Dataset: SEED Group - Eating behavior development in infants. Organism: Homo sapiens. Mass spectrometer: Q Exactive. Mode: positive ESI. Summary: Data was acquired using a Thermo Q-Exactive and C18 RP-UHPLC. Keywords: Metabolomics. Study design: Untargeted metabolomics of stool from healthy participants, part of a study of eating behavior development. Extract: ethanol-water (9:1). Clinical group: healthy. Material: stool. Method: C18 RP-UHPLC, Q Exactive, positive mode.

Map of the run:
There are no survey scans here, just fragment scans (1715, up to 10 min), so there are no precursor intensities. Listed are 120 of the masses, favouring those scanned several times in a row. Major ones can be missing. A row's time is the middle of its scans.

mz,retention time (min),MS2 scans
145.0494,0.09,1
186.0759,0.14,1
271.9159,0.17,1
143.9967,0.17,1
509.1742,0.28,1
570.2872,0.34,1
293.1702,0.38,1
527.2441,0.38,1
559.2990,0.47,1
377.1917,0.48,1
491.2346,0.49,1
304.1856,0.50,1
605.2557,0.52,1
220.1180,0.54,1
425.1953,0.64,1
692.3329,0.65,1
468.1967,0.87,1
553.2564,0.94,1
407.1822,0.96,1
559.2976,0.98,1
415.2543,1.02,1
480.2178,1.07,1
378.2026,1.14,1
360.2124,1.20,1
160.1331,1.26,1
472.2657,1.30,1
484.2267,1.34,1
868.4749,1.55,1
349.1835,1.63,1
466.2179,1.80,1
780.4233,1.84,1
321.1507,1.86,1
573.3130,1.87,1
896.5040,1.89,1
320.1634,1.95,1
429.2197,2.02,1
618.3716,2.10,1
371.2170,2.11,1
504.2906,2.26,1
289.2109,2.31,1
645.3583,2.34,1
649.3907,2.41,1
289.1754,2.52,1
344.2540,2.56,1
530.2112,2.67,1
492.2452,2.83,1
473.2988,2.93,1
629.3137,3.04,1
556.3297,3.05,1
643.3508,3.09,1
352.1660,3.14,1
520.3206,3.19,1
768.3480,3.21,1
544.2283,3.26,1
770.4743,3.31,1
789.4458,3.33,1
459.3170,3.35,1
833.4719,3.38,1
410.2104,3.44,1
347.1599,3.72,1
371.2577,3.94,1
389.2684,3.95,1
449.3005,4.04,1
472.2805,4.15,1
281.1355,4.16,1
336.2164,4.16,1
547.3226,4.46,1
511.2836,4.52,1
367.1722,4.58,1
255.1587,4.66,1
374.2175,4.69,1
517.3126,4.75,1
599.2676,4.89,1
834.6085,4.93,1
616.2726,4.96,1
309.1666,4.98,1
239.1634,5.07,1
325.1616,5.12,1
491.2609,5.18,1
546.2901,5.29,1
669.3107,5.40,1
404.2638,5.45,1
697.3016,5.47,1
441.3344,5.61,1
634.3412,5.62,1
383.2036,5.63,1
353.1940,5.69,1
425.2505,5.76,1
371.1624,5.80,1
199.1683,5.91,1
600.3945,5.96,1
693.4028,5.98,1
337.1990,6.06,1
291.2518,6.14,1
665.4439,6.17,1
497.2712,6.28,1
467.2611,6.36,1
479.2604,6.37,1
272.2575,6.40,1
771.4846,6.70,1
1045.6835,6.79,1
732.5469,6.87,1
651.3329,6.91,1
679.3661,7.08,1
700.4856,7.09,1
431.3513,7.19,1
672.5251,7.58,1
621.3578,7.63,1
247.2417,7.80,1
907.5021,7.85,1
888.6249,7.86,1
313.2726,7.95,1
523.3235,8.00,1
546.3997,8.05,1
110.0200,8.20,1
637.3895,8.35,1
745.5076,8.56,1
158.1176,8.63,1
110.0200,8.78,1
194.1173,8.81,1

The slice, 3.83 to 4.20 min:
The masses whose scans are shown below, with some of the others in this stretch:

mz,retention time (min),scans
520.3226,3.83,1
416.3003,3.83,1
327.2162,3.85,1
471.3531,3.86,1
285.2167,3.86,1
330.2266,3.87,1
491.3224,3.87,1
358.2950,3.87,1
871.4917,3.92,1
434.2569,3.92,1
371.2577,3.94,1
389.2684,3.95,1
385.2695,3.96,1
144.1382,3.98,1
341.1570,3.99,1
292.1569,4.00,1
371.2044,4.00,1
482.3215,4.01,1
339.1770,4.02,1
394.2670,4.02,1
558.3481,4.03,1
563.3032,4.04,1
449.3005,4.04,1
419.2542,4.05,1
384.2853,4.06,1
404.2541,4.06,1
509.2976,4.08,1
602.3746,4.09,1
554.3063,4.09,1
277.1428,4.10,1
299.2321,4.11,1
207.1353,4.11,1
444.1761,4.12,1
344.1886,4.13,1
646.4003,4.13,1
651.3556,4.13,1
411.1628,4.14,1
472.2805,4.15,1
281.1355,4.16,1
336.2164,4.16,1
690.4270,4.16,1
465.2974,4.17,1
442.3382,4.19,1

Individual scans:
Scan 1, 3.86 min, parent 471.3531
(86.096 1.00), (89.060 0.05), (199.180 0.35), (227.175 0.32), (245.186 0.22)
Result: Composition C24H47N4O5+; not identified further. Estimated probability 1.00.
Peaks:
m/z 86.096 C5H12N+
m/z 199.180 C11H23N2O+
m/z 227.175 C12H23N2O2+
m/z 245.186 C12H25N2O3+

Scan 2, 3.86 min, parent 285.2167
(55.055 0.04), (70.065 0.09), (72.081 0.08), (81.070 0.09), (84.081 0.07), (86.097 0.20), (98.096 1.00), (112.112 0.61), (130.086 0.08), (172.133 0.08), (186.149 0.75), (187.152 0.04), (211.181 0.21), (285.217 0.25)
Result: Composition C15H29N2O3+; not identified further. Estimated probability 0.91. Likely class: Carboxylic acids and derivatives.
Peaks:
m/z 55.055 C4H7+
m/z 70.065 C4H8N+
m/z 72.081 C4H10N+
m/z 81.070 C6H9+
m/z 84.081 C5H10N+
m/z 86.097 C5H12N+
m/z 98.096 C6H12N+
m/z 112.112 C7H14N+
m/z 130.086 C6H12NO2+
m/z 172.133 C9H18NO2+
m/z 186.149 C10H20NO2+
m/z 211.181 C12H23N2O+
m/z 285.217 C15H29N2O3+ (precursor)

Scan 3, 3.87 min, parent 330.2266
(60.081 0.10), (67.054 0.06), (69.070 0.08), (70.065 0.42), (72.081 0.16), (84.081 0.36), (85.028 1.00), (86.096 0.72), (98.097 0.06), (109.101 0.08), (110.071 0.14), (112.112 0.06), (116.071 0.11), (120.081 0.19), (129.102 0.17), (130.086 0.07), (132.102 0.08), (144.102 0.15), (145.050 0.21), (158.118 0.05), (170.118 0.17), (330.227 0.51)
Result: Fragments are those of a acylcarnitine. Mass fits CAR 10:1;O, C17H31NO5, as [M+H]+.
Peaks:
m/z 60.081 C3H10N+
m/z 67.054 C5H7+
m/z 69.070 C5H9+
m/z 70.065 C4H8N+
m/z 72.081 C4H10N+
m/z 84.081 C5H10N+
m/z 85.028 C4H5O2+
m/z 86.096 C5H12N+
m/z 98.097 C6H12N+
m/z 109.101 C8H13+
m/z 112.112 C7H14N+
m/z 116.071 C5H10NO2+
m/z 120.081 C8H10N+
m/z 130.086 C6H12NO2+
m/z 132.102 C6H14NO2+
m/z 144.102 C7H14NO2+
m/z 145.050 C6H9O4+
m/z 158.118 C8H16NO2+
m/z 170.118 C9H16NO2+
m/z 330.227 C17H32NO5+ (precursor)

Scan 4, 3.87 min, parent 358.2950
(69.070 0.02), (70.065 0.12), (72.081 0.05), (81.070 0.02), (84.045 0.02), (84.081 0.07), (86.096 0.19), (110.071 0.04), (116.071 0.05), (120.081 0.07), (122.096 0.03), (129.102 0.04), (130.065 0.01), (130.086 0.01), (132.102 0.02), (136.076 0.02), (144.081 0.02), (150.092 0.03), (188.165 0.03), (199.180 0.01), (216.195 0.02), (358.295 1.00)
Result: Candidate ion formulas, none certain: C20H40NO4+, score 0.81. If C20H40NO4+: assigned product ions: 216.195 C12H26NO2+, 188.165 C10H22NO2+, 150.092 C9H12NO+, 144.081 C10H10N+, 136.076 C8H10NO+, 132.102 C6H14NO2+, 130.086 C6H12NO2+, 130.065 C9H8N+, 122.096 C8H12N+, 120.081 C8H10N+, 116.071 C5H10NO2+, 86.096 C5H12N+, 84.081 C5H10N+, 84.045 C4H6NO+, 81.070 C6H9+, 72.081 C4H10N+, 70.065 C4H8N+, 69.070 C5H9+.

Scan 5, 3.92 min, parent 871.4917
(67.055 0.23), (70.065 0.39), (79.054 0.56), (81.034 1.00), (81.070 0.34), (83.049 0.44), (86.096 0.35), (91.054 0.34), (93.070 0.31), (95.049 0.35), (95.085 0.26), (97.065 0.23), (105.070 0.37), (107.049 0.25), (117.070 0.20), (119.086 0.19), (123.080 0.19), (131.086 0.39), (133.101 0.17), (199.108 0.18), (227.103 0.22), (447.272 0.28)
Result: Low-mass fragments fit 133.101 C10H13+, 131.086 C10H11+, 123.080 C8H11O+, 119.086 C9H11+, 117.070 C9H9+, 107.049 C7H7O+, 105.070 C8H9+, 97.065 C6H9O+, 95.085 C7H11+, 95.049 C6H7O+, 93.070 C7H9+, 91.054 C7H7+, 86.096 C5H12N+, 83.049 C5H7O+, 81.070 C6H9+, 81.034 C5H5O+, 79.054 C6H7+, 70.065 C4H8N+, 67.055 C5H7+. Commonly read as 91.054 (benzyl or tropylium), 86.096 (leucine or isoleucine immonium), 70.065 (proline immonium), though other structures fit.

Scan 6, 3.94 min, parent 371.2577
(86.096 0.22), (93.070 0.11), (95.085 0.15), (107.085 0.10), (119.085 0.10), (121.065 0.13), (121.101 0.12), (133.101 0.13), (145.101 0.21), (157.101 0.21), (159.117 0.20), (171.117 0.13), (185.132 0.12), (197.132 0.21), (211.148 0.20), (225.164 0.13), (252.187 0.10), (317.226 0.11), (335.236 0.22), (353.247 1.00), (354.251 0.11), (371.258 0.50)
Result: The ion is best explained as C24H35O3+.
Peaks:
m/z 93.070 C7H9+
m/z 95.085 C7H11+
m/z 107.085 C8H11+
m/z 119.085 C9H11+
m/z 121.065 C8H9O+
m/z 121.101 C9H13+
m/z 133.101 C10H13+
m/z 145.101 C11H13+
m/z 157.101 C12H13+
m/z 159.117 C12H15+
m/z 171.117 C13H15+
m/z 185.132 C14H17+
m/z 197.132 C15H17+
m/z 211.148 C16H19+
m/z 225.164 C17H21+
m/z 252.187 C19H24+•
m/z 317.226 C24H29+
m/z 335.236 C24H31O+
m/z 353.247 C24H33O2+
m/z 371.258 C24H35O3+ (precursor)

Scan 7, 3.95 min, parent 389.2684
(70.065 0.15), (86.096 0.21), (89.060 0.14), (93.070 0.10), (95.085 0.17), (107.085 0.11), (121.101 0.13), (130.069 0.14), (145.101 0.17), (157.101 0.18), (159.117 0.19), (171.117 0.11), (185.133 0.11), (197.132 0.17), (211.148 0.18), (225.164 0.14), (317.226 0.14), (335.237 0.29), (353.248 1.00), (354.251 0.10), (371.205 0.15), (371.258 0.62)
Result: Formula only (level 4): ion C24H37O4+; adduct uncertain.
Peaks:
m/z 93.070 C7H9+
m/z 95.085 C7H11+
m/z 107.085 C8H11+
m/z 121.101 C9H13+
m/z 145.101 C11H13+
m/z 157.101 C12H13+
m/z 159.117 C12H15+
m/z 171.117 C13H15+
m/z 185.133 C14H17+
m/z 197.132 C15H17+
m/z 211.148 C16H19+
m/z 225.164 C17H21+
m/z 317.226 C24H29+
m/z 335.237 C24H31O+
m/z 353.248 C24H33O2+
m/z 371.258 C24H35O3+

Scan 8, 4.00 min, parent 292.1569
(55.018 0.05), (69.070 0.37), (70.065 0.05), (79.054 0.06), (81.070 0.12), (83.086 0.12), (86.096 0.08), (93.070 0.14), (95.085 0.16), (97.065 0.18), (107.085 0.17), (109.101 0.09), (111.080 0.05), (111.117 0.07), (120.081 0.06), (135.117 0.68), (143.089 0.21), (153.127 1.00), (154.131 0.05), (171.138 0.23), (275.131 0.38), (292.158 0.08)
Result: Composition C13H26NO4S+; not identified further. Estimated probability 0.99.
Peaks:
m/z 55.018 C3H3O+
m/z 69.070 C5H9+
m/z 70.065 C4H8N+
m/z 79.054 C6H7+
m/z 81.070 C6H9+
m/z 83.086 C6H11+
m/z 86.096 C5H12N+
m/z 93.070 C7H9+
m/z 95.085 C7H11+
m/z 97.065 C6H9O+
m/z 107.085 C8H11+
m/z 109.101 C8H13+
m/z 111.080 C7H11O+
m/z 111.117 C8H15+
m/z 120.081 C8H10N+
m/z 135.117 C10H15+
m/z 143.089 C8H15S+
m/z 153.127 C10H17O+
m/z 171.138 C10H19O2+
m/z 275.131 C13H23O4S+
m/z 292.158 C13H26NO4S+ (precursor)

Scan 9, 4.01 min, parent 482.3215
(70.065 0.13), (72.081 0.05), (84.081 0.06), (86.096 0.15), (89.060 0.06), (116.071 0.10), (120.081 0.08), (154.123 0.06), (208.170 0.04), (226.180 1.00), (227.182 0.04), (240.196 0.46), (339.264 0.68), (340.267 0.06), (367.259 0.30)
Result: Low-mass fragments fit 154.123 C9H16NO+, 120.081 C8H10N+, 116.071 C5H10NO2+, 89.060 C4H9O2+, 86.096 C5H12N+, 84.081 C5H10N+, 72.081 C4H10N+, 70.065 C4H8N+. Commonly read as 86.096 (leucine or isoleucine immonium), though other structures fit. Candidate ion formulas, none certain: C25H44N3O6+, score 0.21.

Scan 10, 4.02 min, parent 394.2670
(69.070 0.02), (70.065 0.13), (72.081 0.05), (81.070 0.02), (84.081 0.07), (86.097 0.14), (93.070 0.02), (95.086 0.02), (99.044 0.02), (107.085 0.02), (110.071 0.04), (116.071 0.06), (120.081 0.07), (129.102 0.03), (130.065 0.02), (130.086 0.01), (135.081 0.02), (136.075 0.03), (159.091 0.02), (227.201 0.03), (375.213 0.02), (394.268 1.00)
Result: Low-mass fragments fit 159.091 C10H11N2+, 135.081 C9H11O+, 130.086 C6H12NO2+, 130.065 C9H8N+, 129.102 C6H13N2O+, 120.081 C8H10N+, 116.071 C5H10NO2+, 110.071 C5H8N3+, 107.085 C8H11+, 99.044 C5H7O2+, 95.086 C7H11+, 93.070 C7H9+, 86.097 C5H12N+, 84.081 C5H10N+, 81.070 C6H9+, 72.081 C4H10N+, 70.065 C4H8N+, 69.070 C5H9+. Commonly read as 120.081 (phenylalanine immonium), 110.071 (histidine immonium), 86.097 (leucine or isoleucine immonium), though other structures fit.

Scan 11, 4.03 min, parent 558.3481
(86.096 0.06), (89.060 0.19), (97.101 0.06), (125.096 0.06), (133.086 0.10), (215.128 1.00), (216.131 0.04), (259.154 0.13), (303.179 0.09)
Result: Ion C25H52NO12+, likely [M+NH4]+ of C25H48O12; structure open. Estimated probability 0.99.
Candidates for C25H48O12 [M+NH4]+, with the chance of each:
O=C(O)CCCCCCCC(=O)OCCOCCOCCOCCOCCOCCOCCOCCO (in silico): 13%
O=C(CCCCCCCC(=O)OCCOCCOCCOCCO)OCCOCCOCCOCCO (in silico): 9%
none of these: 78%
Peaks:
m/z 89.060 C4H9O2+
m/z 97.101 C7H13+
m/z 125.096 C8H13O+
m/z 133.086 C6H13O3+
m/z 215.128 C11H19O4+
m/z 259.154 C13H23O5+
m/z 303.179 C15H27O6+

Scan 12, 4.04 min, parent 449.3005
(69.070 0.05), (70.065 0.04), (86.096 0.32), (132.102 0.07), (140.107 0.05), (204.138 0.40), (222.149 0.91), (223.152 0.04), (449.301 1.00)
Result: Ion formula probably C25H41N2O5+. Estimated probability 0.51.
Peaks:
m/z 69.070 C5H9+
m/z 70.065 C4H8N+
m/z 86.096 C5H12N+
m/z 132.102 C6H14NO2+
m/z 140.107 C8H14NO+
m/z 204.138 C13H18NO+
m/z 222.149 C13H20NO2+
m/z 449.301 C25H41N2O5+ (precursor)

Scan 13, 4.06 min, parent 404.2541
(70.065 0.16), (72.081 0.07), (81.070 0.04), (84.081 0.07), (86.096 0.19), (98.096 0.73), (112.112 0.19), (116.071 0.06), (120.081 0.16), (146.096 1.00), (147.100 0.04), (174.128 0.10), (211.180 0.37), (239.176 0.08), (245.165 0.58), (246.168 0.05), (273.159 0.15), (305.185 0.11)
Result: Candidate ion formulas, none certain: C22H34N3O4+, score 0.63. If right, neutral C22H33N3O4, [M+H]+. If C22H34N3O4+: fragments: 305.185 C17H25N2O3+, 273.159 C16H21N2O2+, 245.165 C15H21N2O+, 239.176 C13H23N2O2+, 211.180 C12H23N2O+, 174.128 C12H16N+, 146.096 C10H12N+, 120.081 C8H10N+, 116.071 C5H10NO2+, 112.112 C7H14N+, 98.096 C6H12N+, 86.096 C5H12N+, 84.081 C5H10N+, 81.070 C6H9+, 72.081 C4H10N+, 70.065 C4H8N+.

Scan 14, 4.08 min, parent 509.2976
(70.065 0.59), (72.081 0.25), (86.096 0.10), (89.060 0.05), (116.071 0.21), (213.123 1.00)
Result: Low-mass fragments fit 116.071 C5H10NO2+, 89.060 C4H9O2+, 86.096 C5H12N+, 72.081 C4H10N+, 70.065 C4H8N+. Commonly read as 70.065 (proline immonium), though other structures fit.

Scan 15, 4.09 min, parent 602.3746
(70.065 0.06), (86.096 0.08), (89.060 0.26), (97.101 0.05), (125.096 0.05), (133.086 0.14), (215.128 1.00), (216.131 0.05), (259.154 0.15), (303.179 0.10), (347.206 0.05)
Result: Ion C27H56NO13+, likely [M+NH4]+ of C27H52O13; structure open. Estimated probability 0.96.
Candidates for C27H52O13 [M+NH4]+, with the chance of each:
O=C(O)CCCCCCCC(=O)OCCOCCOCCOCCOCCOCCOCCOCCOCCO (in silico): 15%
O=C(CCCCCCCC(=O)OCCOCCOCCOCCOCCO)OCCOCCOCCOCCO (in silico): 7%
none of these: 78%
Peaks:
m/z 89.060 C4H9O2+
m/z 97.101 C7H13+
m/z 125.096 C8H13O+
m/z 133.086 C6H13O3+
m/z 215.128 C11H19O4+
m/z 259.154 C13H23O5+
m/z 303.179 C15H27O6+

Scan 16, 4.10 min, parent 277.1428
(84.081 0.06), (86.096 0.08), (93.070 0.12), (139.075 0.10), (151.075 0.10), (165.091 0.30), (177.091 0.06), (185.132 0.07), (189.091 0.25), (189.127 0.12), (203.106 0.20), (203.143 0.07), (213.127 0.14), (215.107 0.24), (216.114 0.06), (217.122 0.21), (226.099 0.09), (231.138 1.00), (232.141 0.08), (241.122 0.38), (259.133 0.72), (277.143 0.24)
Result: Ion C16H21O4+, likely [M+H]+ of C16H20O4; structure open. Estimated probability 0.85.
Candidates, with the chance of each:
CC1=C(C)C(=O)C(CCC2(C)CCC(=O)O2)=C(C)C1=O as [M+H]+: 21%
CC(=CCC1=C(C)C(=O)C(C)=C(C)C1=O)CCC(=O)O as [M+H]+: 16%
Tocopheronic acid, CC1=C(C)C(=O)C(CCC(C)(O)CCC(=O)O)=C(C)C1=O as [M+H-H2O]+: 7%
none of these: 56%
Peaks:
m/z 93.070 C7H9+
m/z 139.075 C8H11O2+
m/z 151.075 C9H11O2+
m/z 165.091 C10H13O2+
m/z 177.091 C11H13O2+
m/z 185.132 C14H17+
m/z 189.091 C12H13O2+
m/z 189.127 C13H17O+
m/z 203.106 C13H15O2+
m/z 203.143 C14H19O+
m/z 213.127 C15H17O+
m/z 215.107 C14H15O2+
m/z 217.122 C14H17O2+
m/z 231.138 C15H19O2+
m/z 241.122 C16H17O2+
m/z 259.133 C16H19O3+
m/z 277.143 C16H21O4+ (precursor)

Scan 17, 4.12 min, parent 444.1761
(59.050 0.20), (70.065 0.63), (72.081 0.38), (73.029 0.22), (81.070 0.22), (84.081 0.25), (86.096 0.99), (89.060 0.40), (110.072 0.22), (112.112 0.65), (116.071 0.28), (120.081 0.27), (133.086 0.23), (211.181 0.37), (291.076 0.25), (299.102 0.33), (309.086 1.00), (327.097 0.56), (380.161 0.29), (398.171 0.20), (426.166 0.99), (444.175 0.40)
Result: Ion C22H26N3O7+, likely [M+H]+ of C22H25N3O7; structure open. Estimated probability 0.95.
Peaks:
m/z 59.050 C3H7O+
m/z 70.065 C4H8N+
m/z 72.081 C4H10N+
m/z 73.029 C3H5O2+
m/z 81.070 C6H9+
m/z 84.081 C5H10N+
m/z 86.096 C5H12N+
m/z 89.060 C4H9O2+
m/z 110.072 C5H8N3+
m/z 112.112 C7H14N+
m/z 116.071 C5H10NO2+
m/z 120.081 C8H10N+
m/z 133.086 C6H13O3+
m/z 299.102 C16H15N2O4+
m/z 309.086 C17H13N2O4+
m/z 327.097 C17H15N2O5+
m/z 380.161 C21H22N3O4+
m/z 398.171 C21H24N3O5+
m/z 426.166 C22H24N3O6+
m/z 444.175 C22H26N3O7+ (precursor)

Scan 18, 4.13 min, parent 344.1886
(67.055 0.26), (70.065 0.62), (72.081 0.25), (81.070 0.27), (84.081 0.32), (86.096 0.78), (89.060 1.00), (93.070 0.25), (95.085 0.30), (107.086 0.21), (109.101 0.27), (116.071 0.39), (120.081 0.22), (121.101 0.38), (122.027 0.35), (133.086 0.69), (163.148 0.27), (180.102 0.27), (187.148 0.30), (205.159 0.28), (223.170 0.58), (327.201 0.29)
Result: Ion C17H30NO4S+, likely [M+H]+ of C17H29NO4S; structure open. Estimated probability 0.94. Likely class: Carboxylic acids and derivatives.
Peaks:
m/z 67.055 C5H7+
m/z 70.065 C4H8N+
m/z 72.081 C4H10N+
m/z 81.070 C6H9+
m/z 84.081 C5H10N+
m/z 86.096 C5H12N+
m/z 93.070 C7H9+
m/z 95.085 C7H11+
m/z 107.086 C8H11+
m/z 109.101 C8H13+
m/z 116.071 C5H10NO2+
m/z 120.081 C8H10N+
m/z 121.101 C9H13+
m/z 122.027 C3H8NO2S+
m/z 163.148 C12H19+
m/z 180.102 C10H14NO2+
m/z 187.148 C14H19+
m/z 205.159 C14H21O+
m/z 223.170 C14H23O2+

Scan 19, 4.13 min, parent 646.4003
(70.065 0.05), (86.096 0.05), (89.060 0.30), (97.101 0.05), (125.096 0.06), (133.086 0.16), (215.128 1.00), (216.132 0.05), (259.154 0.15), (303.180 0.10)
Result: Ion C29H60NO14+, likely [M+NH4]+ of C29H56O14; structure open. Estimated probability 0.97.
Candidates for C29H56O14 [M+NH4]+, with the chance of each:
O=C(O)CCCCCCCC(=O)OCCOCCOCCOCCOCCOCCOCCOCCOCCOCCO (in silico): 16%
none of these: 84%
Peaks:
m/z 89.060 C4H9O2+
m/z 97.101 C7H13+
m/z 125.096 C8H13O+
m/z 133.086 C6H13O3+
m/z 215.128 C11H19O4+
m/z 259.154 C13H23O5+
m/z 303.180 C15H27O6+

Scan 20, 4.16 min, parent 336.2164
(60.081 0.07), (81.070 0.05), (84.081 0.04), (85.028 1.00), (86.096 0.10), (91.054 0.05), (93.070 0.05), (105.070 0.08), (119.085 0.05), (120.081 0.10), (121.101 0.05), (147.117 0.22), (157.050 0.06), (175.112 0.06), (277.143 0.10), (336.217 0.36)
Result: Composition C19H30NO4+; not identified further. Estimated probability 1.00.
Peaks:
m/z 60.081 C3H10N+
m/z 81.070 C6H9+
m/z 84.081 C5H10N+
m/z 85.028 C4H5O2+
m/z 86.096 C5H12N+
m/z 91.054 C7H7+
m/z 93.070 C7H9+
m/z 105.070 C8H9+
m/z 119.085 C9H11+
m/z 120.081 C8H10N+
m/z 121.101 C9H13+
m/z 147.117 C11H15+
m/z 157.050 C7H9O4+
m/z 175.112 C12H15O+
m/z 277.143 C16H21O4+
m/z 336.217 C19H30NO4+ (precursor)

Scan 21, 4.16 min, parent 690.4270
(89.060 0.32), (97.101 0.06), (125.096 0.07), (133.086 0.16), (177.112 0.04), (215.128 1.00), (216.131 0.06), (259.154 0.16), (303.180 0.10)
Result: Ion C31H64NO15+, likely [M+NH4]+ of C31H60O15; structure open. Estimated probability 0.97.
Candidates for C31H60O15 [M+NH4]+, with the chance of each:
O=C(O)CCCCCCCC(=O)OCCOCCOCCOCCOCCOCCOCCOCCOCCOCCOCCO (in silico): 20%
none of these: 80%
Peaks:
m/z 89.060 C4H9O2+
m/z 97.101 C7H13+
m/z 125.096 C8H13O+
m/z 133.086 C6H13O3+
m/z 177.112 C8H17O4+
m/z 215.128 C11H19O4+
m/z 259.154 C13H23O5+
m/z 303.180 C15H27O6+

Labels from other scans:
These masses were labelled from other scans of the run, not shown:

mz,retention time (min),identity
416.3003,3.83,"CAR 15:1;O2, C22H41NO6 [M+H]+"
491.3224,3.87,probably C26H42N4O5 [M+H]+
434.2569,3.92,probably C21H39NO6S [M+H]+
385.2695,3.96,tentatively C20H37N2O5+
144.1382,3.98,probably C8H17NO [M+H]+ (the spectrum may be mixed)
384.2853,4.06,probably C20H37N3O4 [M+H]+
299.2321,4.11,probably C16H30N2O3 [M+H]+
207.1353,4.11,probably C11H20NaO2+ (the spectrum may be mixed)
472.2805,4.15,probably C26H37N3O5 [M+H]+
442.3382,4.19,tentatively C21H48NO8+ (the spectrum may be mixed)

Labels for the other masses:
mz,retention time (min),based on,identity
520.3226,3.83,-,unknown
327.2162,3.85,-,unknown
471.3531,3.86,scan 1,C24H47N4O5+
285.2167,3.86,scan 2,C15H29N2O3+
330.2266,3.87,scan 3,"CAR 10:1;O, C17H31NO5 [M+H]+"
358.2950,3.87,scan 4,unknown
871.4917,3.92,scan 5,unknown
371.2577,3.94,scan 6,C24H35O3+
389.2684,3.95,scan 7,C24H37O4+
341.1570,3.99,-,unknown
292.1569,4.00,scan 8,C13H26NO4S+
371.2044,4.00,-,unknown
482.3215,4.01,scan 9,unknown
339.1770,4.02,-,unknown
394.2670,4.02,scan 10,unknown
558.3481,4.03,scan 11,"probably C25H48O12 [M+NH4]+, in a PEG-type series, so probably a contaminant"
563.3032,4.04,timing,"probably [M+Na]+ of the molecule that gives 558.3481 (C25H48O12), in a PEG-type series, so probably a contaminant"
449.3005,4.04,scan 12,tentatively C25H41N2O5+
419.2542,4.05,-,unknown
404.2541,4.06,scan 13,unknown
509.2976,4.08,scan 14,unknown
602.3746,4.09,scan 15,"probably C27H52O13 [M+NH4]+, in a PEG-type series, so probably a contaminant"
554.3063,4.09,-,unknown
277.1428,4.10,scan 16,probably C16H20O4 [M+H]+
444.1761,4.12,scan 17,probably C22H25N3O7 [M+H]+
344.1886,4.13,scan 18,probably C17H29NO4S [M+H]+
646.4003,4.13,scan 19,"probably C29H56O14 [M+NH4]+, in a PEG-type series, so probably a contaminant"
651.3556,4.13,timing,"probably [M+Na]+ of the molecule that gives 646.4003 (C29H56O14), in a PEG-type series, so probably a contaminant"
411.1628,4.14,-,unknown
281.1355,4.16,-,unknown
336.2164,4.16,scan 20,C19H30NO4+
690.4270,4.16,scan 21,"probably C31H60O15 [M+NH4]+, in a PEG-type series, so probably a contaminant"
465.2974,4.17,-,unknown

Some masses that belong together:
- At 4.03 min, 2 masses probably come from one molecule, C25H48O12, in a PEG-type series, so probably a contaminant: 558.3481 [M+NH4]+ and 563.3032 [M+Na]+.
- At 4.13 min, 2 masses probably come from one molecule, C29H56O14, in a PEG-type series, so probably a contaminant: 646.4003 [M+NH4]+ and 651.3556 [M+Na]+.